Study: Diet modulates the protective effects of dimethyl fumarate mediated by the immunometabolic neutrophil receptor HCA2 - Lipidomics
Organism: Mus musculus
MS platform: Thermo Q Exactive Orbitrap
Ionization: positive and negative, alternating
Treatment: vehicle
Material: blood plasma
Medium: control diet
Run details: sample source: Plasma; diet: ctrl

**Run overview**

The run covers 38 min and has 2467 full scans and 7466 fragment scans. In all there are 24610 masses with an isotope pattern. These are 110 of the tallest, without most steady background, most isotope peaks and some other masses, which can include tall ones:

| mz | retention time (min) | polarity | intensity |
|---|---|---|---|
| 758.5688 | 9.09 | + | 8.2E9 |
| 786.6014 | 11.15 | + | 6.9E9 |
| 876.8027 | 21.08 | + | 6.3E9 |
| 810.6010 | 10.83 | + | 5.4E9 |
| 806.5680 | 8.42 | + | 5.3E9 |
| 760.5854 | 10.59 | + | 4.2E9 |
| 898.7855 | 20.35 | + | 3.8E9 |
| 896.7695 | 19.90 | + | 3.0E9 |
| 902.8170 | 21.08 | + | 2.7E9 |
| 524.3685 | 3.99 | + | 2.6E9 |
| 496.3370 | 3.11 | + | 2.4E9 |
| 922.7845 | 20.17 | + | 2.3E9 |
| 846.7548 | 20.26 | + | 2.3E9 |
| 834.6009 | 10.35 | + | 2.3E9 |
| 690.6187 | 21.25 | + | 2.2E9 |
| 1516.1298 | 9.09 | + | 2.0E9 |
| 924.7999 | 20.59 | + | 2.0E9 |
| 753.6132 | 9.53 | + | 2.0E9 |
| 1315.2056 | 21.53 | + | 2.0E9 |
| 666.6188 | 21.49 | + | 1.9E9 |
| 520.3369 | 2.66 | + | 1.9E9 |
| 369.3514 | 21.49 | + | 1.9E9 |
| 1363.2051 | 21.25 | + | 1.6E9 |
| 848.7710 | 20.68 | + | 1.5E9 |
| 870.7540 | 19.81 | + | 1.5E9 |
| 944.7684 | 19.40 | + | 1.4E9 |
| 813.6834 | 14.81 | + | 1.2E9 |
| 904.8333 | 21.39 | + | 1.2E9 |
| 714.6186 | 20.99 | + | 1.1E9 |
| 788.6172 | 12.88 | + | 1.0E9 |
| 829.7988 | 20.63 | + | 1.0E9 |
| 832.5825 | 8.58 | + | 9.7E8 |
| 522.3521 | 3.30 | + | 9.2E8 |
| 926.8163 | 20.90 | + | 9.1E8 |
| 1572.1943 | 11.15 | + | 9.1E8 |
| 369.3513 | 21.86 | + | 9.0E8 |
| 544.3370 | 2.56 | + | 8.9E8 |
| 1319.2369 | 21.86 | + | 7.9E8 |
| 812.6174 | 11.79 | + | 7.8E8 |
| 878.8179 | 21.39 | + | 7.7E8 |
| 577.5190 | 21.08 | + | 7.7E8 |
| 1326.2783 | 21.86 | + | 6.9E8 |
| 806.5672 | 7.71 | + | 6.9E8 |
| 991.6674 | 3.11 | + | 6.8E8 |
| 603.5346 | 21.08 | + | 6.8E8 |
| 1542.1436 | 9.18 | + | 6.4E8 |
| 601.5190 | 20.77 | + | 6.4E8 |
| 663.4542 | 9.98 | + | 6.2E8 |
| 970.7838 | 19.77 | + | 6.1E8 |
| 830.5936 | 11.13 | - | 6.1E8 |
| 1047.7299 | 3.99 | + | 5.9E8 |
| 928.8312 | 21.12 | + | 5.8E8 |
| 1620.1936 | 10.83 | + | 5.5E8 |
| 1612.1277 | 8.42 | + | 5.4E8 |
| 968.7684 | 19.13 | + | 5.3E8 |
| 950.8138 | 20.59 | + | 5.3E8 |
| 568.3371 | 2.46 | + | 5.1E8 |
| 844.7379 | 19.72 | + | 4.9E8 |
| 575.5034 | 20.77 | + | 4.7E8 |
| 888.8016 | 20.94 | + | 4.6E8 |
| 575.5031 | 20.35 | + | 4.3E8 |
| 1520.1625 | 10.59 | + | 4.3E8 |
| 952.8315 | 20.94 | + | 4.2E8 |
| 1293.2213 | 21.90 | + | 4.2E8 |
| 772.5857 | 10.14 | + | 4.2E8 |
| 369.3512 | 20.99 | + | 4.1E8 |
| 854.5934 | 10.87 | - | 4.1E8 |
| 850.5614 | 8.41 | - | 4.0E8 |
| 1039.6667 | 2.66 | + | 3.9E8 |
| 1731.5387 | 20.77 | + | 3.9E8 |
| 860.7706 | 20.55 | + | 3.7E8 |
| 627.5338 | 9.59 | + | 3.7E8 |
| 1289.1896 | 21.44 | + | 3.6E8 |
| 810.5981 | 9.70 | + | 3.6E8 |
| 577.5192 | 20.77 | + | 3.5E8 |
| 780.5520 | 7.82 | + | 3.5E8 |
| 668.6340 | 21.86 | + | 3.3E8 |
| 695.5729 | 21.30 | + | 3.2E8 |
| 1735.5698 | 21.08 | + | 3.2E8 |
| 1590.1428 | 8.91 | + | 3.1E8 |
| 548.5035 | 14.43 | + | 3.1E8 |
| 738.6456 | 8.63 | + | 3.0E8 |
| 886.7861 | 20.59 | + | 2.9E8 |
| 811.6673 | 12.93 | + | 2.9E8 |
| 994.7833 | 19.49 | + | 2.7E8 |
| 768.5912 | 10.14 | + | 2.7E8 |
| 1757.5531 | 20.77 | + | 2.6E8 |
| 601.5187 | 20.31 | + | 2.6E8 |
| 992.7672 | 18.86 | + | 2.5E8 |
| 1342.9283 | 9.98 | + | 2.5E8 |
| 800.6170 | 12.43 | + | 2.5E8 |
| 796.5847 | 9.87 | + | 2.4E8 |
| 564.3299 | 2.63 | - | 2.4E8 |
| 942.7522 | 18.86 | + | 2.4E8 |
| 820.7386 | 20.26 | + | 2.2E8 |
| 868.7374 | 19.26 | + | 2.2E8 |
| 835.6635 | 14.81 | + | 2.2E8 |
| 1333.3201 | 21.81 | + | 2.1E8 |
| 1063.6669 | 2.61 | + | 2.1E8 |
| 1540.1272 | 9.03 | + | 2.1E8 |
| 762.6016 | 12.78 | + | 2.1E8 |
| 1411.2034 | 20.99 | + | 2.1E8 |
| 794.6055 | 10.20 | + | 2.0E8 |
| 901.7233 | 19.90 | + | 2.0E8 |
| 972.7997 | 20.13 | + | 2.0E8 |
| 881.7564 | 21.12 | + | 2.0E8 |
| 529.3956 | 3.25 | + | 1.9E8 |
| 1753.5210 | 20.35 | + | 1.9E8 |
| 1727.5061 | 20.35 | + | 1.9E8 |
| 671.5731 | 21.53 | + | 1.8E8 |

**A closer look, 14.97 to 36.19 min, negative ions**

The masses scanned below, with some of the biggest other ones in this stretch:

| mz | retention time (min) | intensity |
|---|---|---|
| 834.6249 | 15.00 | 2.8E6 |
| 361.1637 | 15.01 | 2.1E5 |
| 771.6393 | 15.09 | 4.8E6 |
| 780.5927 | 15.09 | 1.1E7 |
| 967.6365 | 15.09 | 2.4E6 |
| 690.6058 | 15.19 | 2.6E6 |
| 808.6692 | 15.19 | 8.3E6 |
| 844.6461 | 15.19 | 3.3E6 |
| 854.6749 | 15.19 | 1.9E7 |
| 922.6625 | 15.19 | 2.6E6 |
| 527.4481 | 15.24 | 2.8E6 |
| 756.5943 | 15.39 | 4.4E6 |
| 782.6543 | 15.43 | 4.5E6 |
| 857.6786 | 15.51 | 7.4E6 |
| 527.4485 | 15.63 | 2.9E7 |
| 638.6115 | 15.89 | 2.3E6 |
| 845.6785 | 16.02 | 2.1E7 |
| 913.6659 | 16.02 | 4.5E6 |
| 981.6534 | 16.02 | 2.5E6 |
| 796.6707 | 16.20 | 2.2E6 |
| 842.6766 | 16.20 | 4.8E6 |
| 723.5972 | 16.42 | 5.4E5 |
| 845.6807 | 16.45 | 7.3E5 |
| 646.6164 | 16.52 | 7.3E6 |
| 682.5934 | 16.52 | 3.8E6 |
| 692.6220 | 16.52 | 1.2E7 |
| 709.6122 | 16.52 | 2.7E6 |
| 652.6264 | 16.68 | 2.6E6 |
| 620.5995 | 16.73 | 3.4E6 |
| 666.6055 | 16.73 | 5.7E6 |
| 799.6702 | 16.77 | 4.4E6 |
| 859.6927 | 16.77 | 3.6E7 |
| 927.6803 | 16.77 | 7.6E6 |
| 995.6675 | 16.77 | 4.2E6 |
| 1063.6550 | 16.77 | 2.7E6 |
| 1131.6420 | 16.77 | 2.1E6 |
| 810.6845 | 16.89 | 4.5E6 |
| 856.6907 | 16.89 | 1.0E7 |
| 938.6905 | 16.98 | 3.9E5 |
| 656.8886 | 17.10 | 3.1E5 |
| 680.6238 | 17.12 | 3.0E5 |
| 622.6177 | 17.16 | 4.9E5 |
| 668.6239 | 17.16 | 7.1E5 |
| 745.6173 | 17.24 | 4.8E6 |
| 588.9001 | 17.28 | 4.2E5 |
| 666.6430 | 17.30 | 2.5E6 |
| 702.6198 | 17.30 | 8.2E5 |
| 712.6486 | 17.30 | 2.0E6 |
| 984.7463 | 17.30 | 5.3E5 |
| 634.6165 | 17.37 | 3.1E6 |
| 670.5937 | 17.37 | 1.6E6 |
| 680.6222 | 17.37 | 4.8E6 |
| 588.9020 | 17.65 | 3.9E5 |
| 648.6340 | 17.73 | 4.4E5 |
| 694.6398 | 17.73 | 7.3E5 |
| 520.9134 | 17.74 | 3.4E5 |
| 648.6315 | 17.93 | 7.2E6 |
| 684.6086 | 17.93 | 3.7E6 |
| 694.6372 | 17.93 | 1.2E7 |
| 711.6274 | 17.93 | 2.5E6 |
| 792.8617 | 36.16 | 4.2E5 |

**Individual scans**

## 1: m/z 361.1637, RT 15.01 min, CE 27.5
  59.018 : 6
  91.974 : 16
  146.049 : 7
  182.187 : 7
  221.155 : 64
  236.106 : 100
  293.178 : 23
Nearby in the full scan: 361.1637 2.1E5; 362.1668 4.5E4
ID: Likely formula C17H26O4 ([M-H+HCOONa]-, ion C18H26NaO6-). Another ion of the same compound would help confirm this.
Fragment ions:
- 293.178 C17H25O4-
- 236.106 C13H16O4-•
- 221.155 C14H21O2-

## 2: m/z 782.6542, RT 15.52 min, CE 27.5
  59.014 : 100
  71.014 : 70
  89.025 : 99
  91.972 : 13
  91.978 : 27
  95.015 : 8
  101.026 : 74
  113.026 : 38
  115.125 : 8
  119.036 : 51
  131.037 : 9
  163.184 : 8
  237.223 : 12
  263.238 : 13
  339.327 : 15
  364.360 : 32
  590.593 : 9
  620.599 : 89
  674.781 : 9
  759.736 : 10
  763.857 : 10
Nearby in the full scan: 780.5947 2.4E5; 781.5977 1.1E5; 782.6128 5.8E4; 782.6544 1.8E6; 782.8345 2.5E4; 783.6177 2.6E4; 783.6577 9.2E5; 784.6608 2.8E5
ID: Likely the lipid HexCer 40:1;O2 (C46H89NO8, [M-H]-).
Fragment ions:
- 620.599 C40H78NO3-
- 590.593 C39H76NO2-
- 364.360 C24H46NO-
- 339.327 C22H43O2-
- 263.238 C18H31O-
- 237.223 C16H29O-
- 119.036 C4H7O4-
- 113.026 C5H5O3-
- 101.026 C4H5O3-
- 95.015 C5H3O2-
- 89.025 C3H5O3-
- 71.014 C3H3O2-
- 59.014 C2H3O2-

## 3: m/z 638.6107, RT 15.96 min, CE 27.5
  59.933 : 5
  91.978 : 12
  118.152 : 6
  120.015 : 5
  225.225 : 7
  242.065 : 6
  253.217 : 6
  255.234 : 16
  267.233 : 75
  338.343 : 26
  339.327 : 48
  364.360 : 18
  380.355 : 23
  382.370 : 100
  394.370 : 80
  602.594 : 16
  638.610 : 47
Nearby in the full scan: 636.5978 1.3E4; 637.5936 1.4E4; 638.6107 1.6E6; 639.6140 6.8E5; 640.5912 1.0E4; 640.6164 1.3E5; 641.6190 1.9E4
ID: Composition C40H80NO4-; not identified further. Class: Sphingolipids. Another ion of the same compound would help confirm this.
Fragment ions:
- 638.610 C40H80NO4- precursor
- 602.594 C40H76NO2-
- 394.370 C25H48NO2-
- 382.370 C24H48NO2-
- 380.355 C24H46NO2-
- 364.360 C24H46NO-
- 339.327 C22H43O2-
- 338.343 C22H44NO-
- 267.233 C17H31O2-
- 255.234 C16H31O2-
- 253.217 C16H29O2-

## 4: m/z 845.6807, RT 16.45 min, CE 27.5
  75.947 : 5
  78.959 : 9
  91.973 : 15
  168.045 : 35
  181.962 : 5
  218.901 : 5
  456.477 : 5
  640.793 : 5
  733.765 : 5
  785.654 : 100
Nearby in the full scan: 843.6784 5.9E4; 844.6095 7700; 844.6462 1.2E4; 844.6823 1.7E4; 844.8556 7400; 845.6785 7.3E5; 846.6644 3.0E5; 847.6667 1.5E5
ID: Composition C47H94N2O8P-; not identified further. Class: Sphingolipids.
Fragment ions:
- 785.654 C45H90N2O6P-
- 456.477 C29H62NO2-
- 168.045 C4H11NO4P-
- 78.959 O3P-

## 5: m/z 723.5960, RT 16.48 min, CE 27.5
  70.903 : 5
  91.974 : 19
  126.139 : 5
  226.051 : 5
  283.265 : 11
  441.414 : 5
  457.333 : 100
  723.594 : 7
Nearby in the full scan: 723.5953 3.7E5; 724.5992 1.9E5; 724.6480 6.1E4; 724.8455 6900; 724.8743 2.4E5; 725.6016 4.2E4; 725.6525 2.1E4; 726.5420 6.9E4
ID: Candidate ion formulas, none certain: C47H79O5-, score 0.18. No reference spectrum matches.

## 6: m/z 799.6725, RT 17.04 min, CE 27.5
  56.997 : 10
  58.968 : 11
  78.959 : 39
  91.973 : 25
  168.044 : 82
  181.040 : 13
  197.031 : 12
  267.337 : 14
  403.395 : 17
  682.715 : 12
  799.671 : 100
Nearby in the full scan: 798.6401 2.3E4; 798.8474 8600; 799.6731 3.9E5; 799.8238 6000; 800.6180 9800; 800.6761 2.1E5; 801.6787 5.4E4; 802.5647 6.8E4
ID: Likely formula C46H93N2O6P ([M-H]-, ion C46H92N2O6P-).
Fragment ions:
- 799.671 C46H92N2O6P- precursor
- 682.715 C44H92NO3-
- 181.040 C4H10N2O4P-
- 168.044 C4H11NO4P-
- 78.959 O3P-

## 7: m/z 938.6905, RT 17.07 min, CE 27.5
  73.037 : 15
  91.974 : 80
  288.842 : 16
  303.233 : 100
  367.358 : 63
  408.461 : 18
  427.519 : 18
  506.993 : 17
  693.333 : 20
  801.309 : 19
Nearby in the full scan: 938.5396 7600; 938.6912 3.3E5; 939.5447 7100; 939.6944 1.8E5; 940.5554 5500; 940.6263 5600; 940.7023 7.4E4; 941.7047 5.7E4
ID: Tentative composition C51H97NNaO12-. Another ion of the same compound would help confirm this.

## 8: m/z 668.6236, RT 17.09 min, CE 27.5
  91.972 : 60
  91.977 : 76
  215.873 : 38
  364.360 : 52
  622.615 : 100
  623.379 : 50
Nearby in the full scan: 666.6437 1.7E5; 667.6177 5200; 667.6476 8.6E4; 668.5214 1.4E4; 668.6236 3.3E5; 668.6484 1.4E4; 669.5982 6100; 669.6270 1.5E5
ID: Tentative composition C41H82NO5-. A better scan would help confirm this. Much of the strong signal is not assigned to this ion.

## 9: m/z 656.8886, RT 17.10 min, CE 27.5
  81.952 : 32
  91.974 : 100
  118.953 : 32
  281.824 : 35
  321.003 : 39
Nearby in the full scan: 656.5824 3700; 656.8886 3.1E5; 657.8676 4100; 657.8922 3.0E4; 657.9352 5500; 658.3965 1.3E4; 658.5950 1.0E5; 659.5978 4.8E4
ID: Reads as inorganic or metal-containing ion.

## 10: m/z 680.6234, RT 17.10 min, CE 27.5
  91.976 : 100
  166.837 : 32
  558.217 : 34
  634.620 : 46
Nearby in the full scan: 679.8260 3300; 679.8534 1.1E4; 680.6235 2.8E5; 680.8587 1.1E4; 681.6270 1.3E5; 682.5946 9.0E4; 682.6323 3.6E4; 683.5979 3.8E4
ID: Reads as inorganic or metal-containing ion.

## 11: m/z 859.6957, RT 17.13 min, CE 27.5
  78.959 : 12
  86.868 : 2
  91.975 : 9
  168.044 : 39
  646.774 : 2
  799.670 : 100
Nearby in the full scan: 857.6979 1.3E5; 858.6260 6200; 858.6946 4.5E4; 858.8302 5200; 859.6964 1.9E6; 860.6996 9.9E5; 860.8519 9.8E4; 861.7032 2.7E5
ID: Likely formula C47H95N2O6P ([M+HCOO]-, ion C48H96N2O8P-).
Fragment ions:
- 799.670 C46H92N2O6P-
- 168.044 C4H11NO4P-
- 78.959 O3P-

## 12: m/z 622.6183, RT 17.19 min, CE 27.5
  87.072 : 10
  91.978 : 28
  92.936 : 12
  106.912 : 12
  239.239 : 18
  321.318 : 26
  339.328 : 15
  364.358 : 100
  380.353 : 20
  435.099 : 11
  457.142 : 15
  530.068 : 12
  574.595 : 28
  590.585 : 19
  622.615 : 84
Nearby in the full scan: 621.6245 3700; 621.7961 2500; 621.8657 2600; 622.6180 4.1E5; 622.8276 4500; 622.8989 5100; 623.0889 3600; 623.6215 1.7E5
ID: A weak lead: Cer 40:0;O2, C40H81NO3, [M-H]-.
Fragment ions:
- 622.615 C40H80NO3- precursor
- 574.595 C39H76NO-
- 380.353 C24H46NO2-
- 364.358 C24H46NO-
- 339.328 C22H43O2-
- 321.318 C22H41O-
- 239.239 C16H31O-

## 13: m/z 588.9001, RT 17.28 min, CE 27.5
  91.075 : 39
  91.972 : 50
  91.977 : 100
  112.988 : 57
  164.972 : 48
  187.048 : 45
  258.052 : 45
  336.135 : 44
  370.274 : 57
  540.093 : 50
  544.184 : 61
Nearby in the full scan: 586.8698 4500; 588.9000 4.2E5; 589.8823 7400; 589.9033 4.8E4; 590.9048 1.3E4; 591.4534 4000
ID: Reads as inorganic or metal-containing ion. A better scan would help confirm this.

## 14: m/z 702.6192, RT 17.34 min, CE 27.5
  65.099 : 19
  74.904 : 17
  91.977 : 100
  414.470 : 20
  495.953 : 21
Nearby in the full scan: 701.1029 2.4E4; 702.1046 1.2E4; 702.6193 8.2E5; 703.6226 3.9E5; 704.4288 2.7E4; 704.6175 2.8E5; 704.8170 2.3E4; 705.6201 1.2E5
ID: Composition C42H85ClNO4-; not identified further. Another ion of the same compound would help confirm this. Much of the strong signal is not assigned to this ion.

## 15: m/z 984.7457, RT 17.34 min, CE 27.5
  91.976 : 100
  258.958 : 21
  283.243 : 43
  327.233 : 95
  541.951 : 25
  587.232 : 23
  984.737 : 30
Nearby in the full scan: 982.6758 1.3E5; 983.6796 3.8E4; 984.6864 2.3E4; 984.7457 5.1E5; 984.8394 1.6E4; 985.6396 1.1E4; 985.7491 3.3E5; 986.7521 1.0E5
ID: Likely formula C59H104NO8P ([M-H]-, ion C59H103NO8P-). Class: Glycerophospholipids. A better scan would help confirm this.
Fragment ions:
- 984.737 C59H103NO8P- precursor
- 283.243 C21H31-
Chance of each structure for C59H104NO8P [M-H]-:
- 0.25 CCC=CCC=CCC=CCC=CCC=CCC=CCCC(=O)OC(COC=CCCCCCCCCCCCCCC)COP(=O)(O)OCCNC(=O)CCCCCCCCCCCCCCC
- 0.14 CCC=CCC=CCC=CCC=CCC=CCC=CCCC(=O)OC(COC=CCCCCCCCCCCCCCCCC)COP(=O)(O)OCCNC(=O)CCCCCCCCCCCCC
- 0.61 none of these

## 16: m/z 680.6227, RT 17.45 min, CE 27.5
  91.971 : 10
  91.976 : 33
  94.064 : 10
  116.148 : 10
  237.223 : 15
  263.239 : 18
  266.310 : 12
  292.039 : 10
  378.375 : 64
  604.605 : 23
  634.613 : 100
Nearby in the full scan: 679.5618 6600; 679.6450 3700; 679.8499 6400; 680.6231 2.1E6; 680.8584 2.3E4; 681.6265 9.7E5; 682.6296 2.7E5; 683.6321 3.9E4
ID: Tentative composition C42H82NO5-. A better scan would help confirm this.
Fragment ions:
- 634.613 C41H80NO3-
- 604.605 C40H78NO2-
- 378.375 C25H48NO-
- 263.239 C18H31O-
- 237.223 C16H29O-

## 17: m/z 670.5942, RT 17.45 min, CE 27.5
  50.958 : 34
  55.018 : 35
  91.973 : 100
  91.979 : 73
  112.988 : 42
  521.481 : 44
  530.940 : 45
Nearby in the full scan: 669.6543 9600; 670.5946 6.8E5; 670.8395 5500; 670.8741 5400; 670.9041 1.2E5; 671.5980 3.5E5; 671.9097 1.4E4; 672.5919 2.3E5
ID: Elutes with scan 16, and together they fit one molecule, C41H81NO3, as [M+HCOO]- there and [M+Cl]- here. Without that clue: Reads as inorganic or metal-containing ion.

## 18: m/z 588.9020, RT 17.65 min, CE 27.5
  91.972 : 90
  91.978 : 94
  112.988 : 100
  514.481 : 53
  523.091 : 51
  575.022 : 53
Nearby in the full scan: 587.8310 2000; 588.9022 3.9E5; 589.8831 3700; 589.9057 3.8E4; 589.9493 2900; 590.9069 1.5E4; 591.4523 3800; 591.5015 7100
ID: Reads as inorganic or metal-containing ion.

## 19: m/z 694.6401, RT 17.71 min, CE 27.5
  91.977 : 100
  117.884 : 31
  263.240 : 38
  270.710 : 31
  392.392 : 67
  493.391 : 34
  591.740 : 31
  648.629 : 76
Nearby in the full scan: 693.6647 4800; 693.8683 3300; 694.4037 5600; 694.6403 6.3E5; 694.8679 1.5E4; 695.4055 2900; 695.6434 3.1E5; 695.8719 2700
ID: Reads as inorganic or metal-containing ion.

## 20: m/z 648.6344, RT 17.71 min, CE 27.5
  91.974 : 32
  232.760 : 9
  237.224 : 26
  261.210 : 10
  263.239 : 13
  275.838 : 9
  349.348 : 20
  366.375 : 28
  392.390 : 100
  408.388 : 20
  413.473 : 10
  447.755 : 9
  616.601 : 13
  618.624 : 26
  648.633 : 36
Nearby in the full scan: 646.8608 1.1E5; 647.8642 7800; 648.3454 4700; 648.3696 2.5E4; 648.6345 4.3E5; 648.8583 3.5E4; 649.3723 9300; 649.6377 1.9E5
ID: A weak lead: Cer 42:1;O2, C42H83NO3, [M-H]-.
Fragment ions:
- 648.633 C42H82NO3- precursor
- 618.624 C41H80NO2-
- 408.388 C26H50NO2-
- 392.390 C26H50NO-
- 366.375 C24H48NO-
- 349.348 C24H45O-
- 263.239 C18H31O-
- 261.210 C17H27NO-•
- 237.224 C16H29O-

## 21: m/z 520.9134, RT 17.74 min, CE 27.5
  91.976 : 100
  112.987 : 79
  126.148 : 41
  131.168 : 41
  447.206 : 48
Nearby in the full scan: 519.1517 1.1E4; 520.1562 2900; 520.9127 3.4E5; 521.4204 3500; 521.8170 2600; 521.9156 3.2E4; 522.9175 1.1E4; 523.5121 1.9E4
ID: Reads as inorganic or metal-containing ion. A better scan would help confirm this.

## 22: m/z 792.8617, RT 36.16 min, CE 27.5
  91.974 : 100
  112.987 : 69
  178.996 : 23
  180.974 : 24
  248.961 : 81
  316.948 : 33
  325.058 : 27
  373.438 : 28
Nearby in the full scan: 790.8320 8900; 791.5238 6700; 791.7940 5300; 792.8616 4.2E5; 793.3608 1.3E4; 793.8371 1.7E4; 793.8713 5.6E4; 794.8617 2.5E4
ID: Probably not a sample metabolite as such: salt cluster ion, C12H12O24Na11-.

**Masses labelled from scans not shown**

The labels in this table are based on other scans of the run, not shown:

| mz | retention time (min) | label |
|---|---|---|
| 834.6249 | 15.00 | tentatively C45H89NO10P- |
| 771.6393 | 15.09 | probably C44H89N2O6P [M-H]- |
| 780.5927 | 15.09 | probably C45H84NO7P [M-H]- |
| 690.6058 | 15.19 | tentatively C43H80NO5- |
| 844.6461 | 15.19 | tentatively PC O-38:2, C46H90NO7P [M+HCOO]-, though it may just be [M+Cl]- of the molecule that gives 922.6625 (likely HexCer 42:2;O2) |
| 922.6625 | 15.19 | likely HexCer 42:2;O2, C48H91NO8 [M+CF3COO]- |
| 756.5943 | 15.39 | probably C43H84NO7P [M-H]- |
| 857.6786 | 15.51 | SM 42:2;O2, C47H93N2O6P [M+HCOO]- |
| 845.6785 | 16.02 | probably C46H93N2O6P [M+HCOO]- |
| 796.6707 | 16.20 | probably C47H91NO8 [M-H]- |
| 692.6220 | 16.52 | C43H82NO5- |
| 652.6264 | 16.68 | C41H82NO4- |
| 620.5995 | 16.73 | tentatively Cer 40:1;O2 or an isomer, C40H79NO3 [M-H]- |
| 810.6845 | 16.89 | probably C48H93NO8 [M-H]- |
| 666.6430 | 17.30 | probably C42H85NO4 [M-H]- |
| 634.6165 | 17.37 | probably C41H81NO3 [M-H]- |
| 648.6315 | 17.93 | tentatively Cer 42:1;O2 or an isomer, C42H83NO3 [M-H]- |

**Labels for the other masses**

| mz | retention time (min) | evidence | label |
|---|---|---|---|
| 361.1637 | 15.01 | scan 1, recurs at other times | probably C17H26O4 [M-H+HCOONa]- (perhaps background, or a peak's tail) |
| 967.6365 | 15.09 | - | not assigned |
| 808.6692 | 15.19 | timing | probably [M-H]- of the molecule that gives 922.6625 (likely HexCer 42:2;O2) |
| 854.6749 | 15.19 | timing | probably [M+HCOO]- of the molecule that gives 922.6625 (likely HexCer 42:2;O2) |
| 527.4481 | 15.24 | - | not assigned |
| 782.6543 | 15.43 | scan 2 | likely HexCer 40:1;O2, C46H89NO8 [M-H]- |
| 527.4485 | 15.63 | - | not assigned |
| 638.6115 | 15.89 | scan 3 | probably C40H80NO4- |
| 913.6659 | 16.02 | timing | probably [M+HCOO+HCOONa]- of the molecule that gives 845.6785 (C46H93N2O6P) |
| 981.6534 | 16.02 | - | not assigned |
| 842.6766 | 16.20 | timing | probably [M+HCOO]- of the molecule that gives 796.6707 (C47H91NO8) |
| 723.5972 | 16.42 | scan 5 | not assigned |
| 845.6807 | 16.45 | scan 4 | C47H94N2O8P- |
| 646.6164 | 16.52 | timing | probably [M-H]- of the molecule that gives 692.6220 (C42H81NO3) |
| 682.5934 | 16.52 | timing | probably [M+Cl]- of the molecule that gives 692.6220 (C42H81NO3) |
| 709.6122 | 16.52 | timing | probably [M+NO3]- of the molecule that gives 692.6220 (C42H81NO3) |
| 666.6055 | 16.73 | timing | probably [M+HCOO]- of the molecule that gives 620.5995 (tentatively Cer 40:1;O2 or an isomer) |
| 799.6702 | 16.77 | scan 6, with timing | C46H92N2O6P-, probably an in-source fragment of the molecule that gives 859.6927 (C47H95N2O6P) |
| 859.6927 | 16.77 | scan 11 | probably C47H95N2O6P [M+HCOO]- |
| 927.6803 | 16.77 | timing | probably [M+HCOO+HCOONa]- of the molecule that gives 859.6927 (C47H95N2O6P) |
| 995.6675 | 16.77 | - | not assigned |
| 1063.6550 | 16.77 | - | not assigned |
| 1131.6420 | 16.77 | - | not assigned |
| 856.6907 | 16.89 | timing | probably [M+HCOO]- of the molecule that gives 810.6845 (C48H93NO8) |
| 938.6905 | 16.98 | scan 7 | tentatively C51H97NNaO12- |
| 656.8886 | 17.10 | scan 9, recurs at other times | probably an inorganic or metal-containing ion (perhaps background, or a peak's tail) |
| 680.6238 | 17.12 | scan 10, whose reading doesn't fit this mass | not assigned |
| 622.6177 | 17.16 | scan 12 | tentatively Cer 40:0;O2, C40H81NO3 [M-H]- |
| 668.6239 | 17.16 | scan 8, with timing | probably [M+HCOO]- of the molecule that gives 622.6177 (tentatively Cer 40:0;O2) |
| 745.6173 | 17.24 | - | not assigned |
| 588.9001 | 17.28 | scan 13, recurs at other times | probably an inorganic or metal-containing ion (perhaps background, or a peak's tail) |
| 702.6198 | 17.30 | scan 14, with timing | probably [M+Cl]- of the molecule that gives 666.6430 (C42H85NO4) |
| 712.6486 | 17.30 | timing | probably [M+HCOO]- of the molecule that gives 666.6430 (C42H85NO4) |
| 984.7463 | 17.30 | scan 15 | probably C59H104NO8P [M-H]- |
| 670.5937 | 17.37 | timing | probably [M+Cl]- of the molecule that gives 634.6165 (C41H81NO3) |
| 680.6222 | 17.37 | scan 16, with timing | probably [M+HCOO]- of the molecule that gives 634.6165 (C41H81NO3) |
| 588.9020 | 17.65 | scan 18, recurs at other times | probably an inorganic or metal-containing ion (perhaps background, or a peak's tail) |
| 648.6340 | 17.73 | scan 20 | tentatively Cer 42:1;O2, C42H83NO3 [M-H]- |
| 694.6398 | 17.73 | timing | probably [M+HCOO]- of the molecule that gives 648.6340 (tentatively Cer 42:1;O2) |
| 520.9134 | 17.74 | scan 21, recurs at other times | probably an inorganic or metal-containing ion (perhaps background, or a peak's tail) |
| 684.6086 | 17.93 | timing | probably [M+Cl]- of the molecule that gives 648.6315 (tentatively Cer 42:1;O2 or an isomer) |
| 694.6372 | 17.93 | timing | probably [M+HCOO]- of the molecule that gives 648.6315 (tentatively Cer 42:1;O2 or an isomer) |
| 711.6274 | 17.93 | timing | probably [M+NO3]- of the molecule that gives 648.6315 (tentatively Cer 42:1;O2 or an isomer) |
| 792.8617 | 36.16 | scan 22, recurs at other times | probably a salt cluster ion (perhaps background, or a peak's tail) |

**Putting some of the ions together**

- At 15.19 min, 3 masses probably come from one molecule, likely HexCer 42:2;O2 (C48H91NO8): 922.6625 [M+CF3COO]-, 808.6692 [M-H]- and 854.6749 [M+HCOO]-.
- At 16.02 min, 2 masses probably come from one molecule, C46H93N2O6P: 845.6785 [M+HCOO]- and 913.6659 [M+HCOO+HCOONa]-.
- At 16.20 min, 2 masses probably come from one molecule, C47H91NO8: 796.6707 [M-H]- and 842.6766 [M+HCOO]-.
- At 16.52 min, 4 masses probably come from one molecule, C42H81NO3: 692.6220 [M+HCOO]-, 646.6164 [M-H]-, 682.5934 [M+Cl]- and 709.6122 [M+NO3]-.
- At 16.73 min, 2 masses probably come from one molecule, tentatively Cer 40:1;O2 or an isomer (C40H79NO3): 620.5995 [M-H]- and 666.6055 [M+HCOO]-.
- At 16.77 min, 3 masses probably come from one molecule, C47H95N2O6P: 859.6927 [M+HCOO]-, 927.6803 [M+HCOO+HCOONa]- and 799.6702 fragment.
- At 16.89 min, 2 masses probably come from one molecule, C48H93NO8: 810.6845 [M-H]- and 856.6907 [M+HCOO]-.
- At 17.16 min, 2 masses probably come from one molecule, tentatively Cer 40:0;O2 (C40H81NO3): 622.6177 [M-H]- and 668.6239 [M+HCOO]-.
- At 17.30 min, 3 masses probably come from one molecule, C42H85NO4: 666.6430 [M-H]-, 712.6486 [M+HCOO]- and 702.6198 [M+Cl]-.
- At 17.37 min, 3 masses probably come from one molecule, C41H81NO3: 634.6165 [M-H]-, 680.6222 [M+HCOO]- and 670.5937 [M+Cl]-.
- At 17.73 min, 2 masses probably come from one molecule, tentatively Cer 42:1;O2 (C42H83NO3): 648.6340 [M-H]- and 694.6398 [M+HCOO]-.
- At 17.93 min, 4 masses probably come from one molecule, tentatively Cer 42:1;O2 or an isomer (C42H83NO3): 648.6315 [M-H]-, 694.6372 [M+HCOO]-, 684.6086 [M+Cl]- and 711.6274 [M+NO3]-.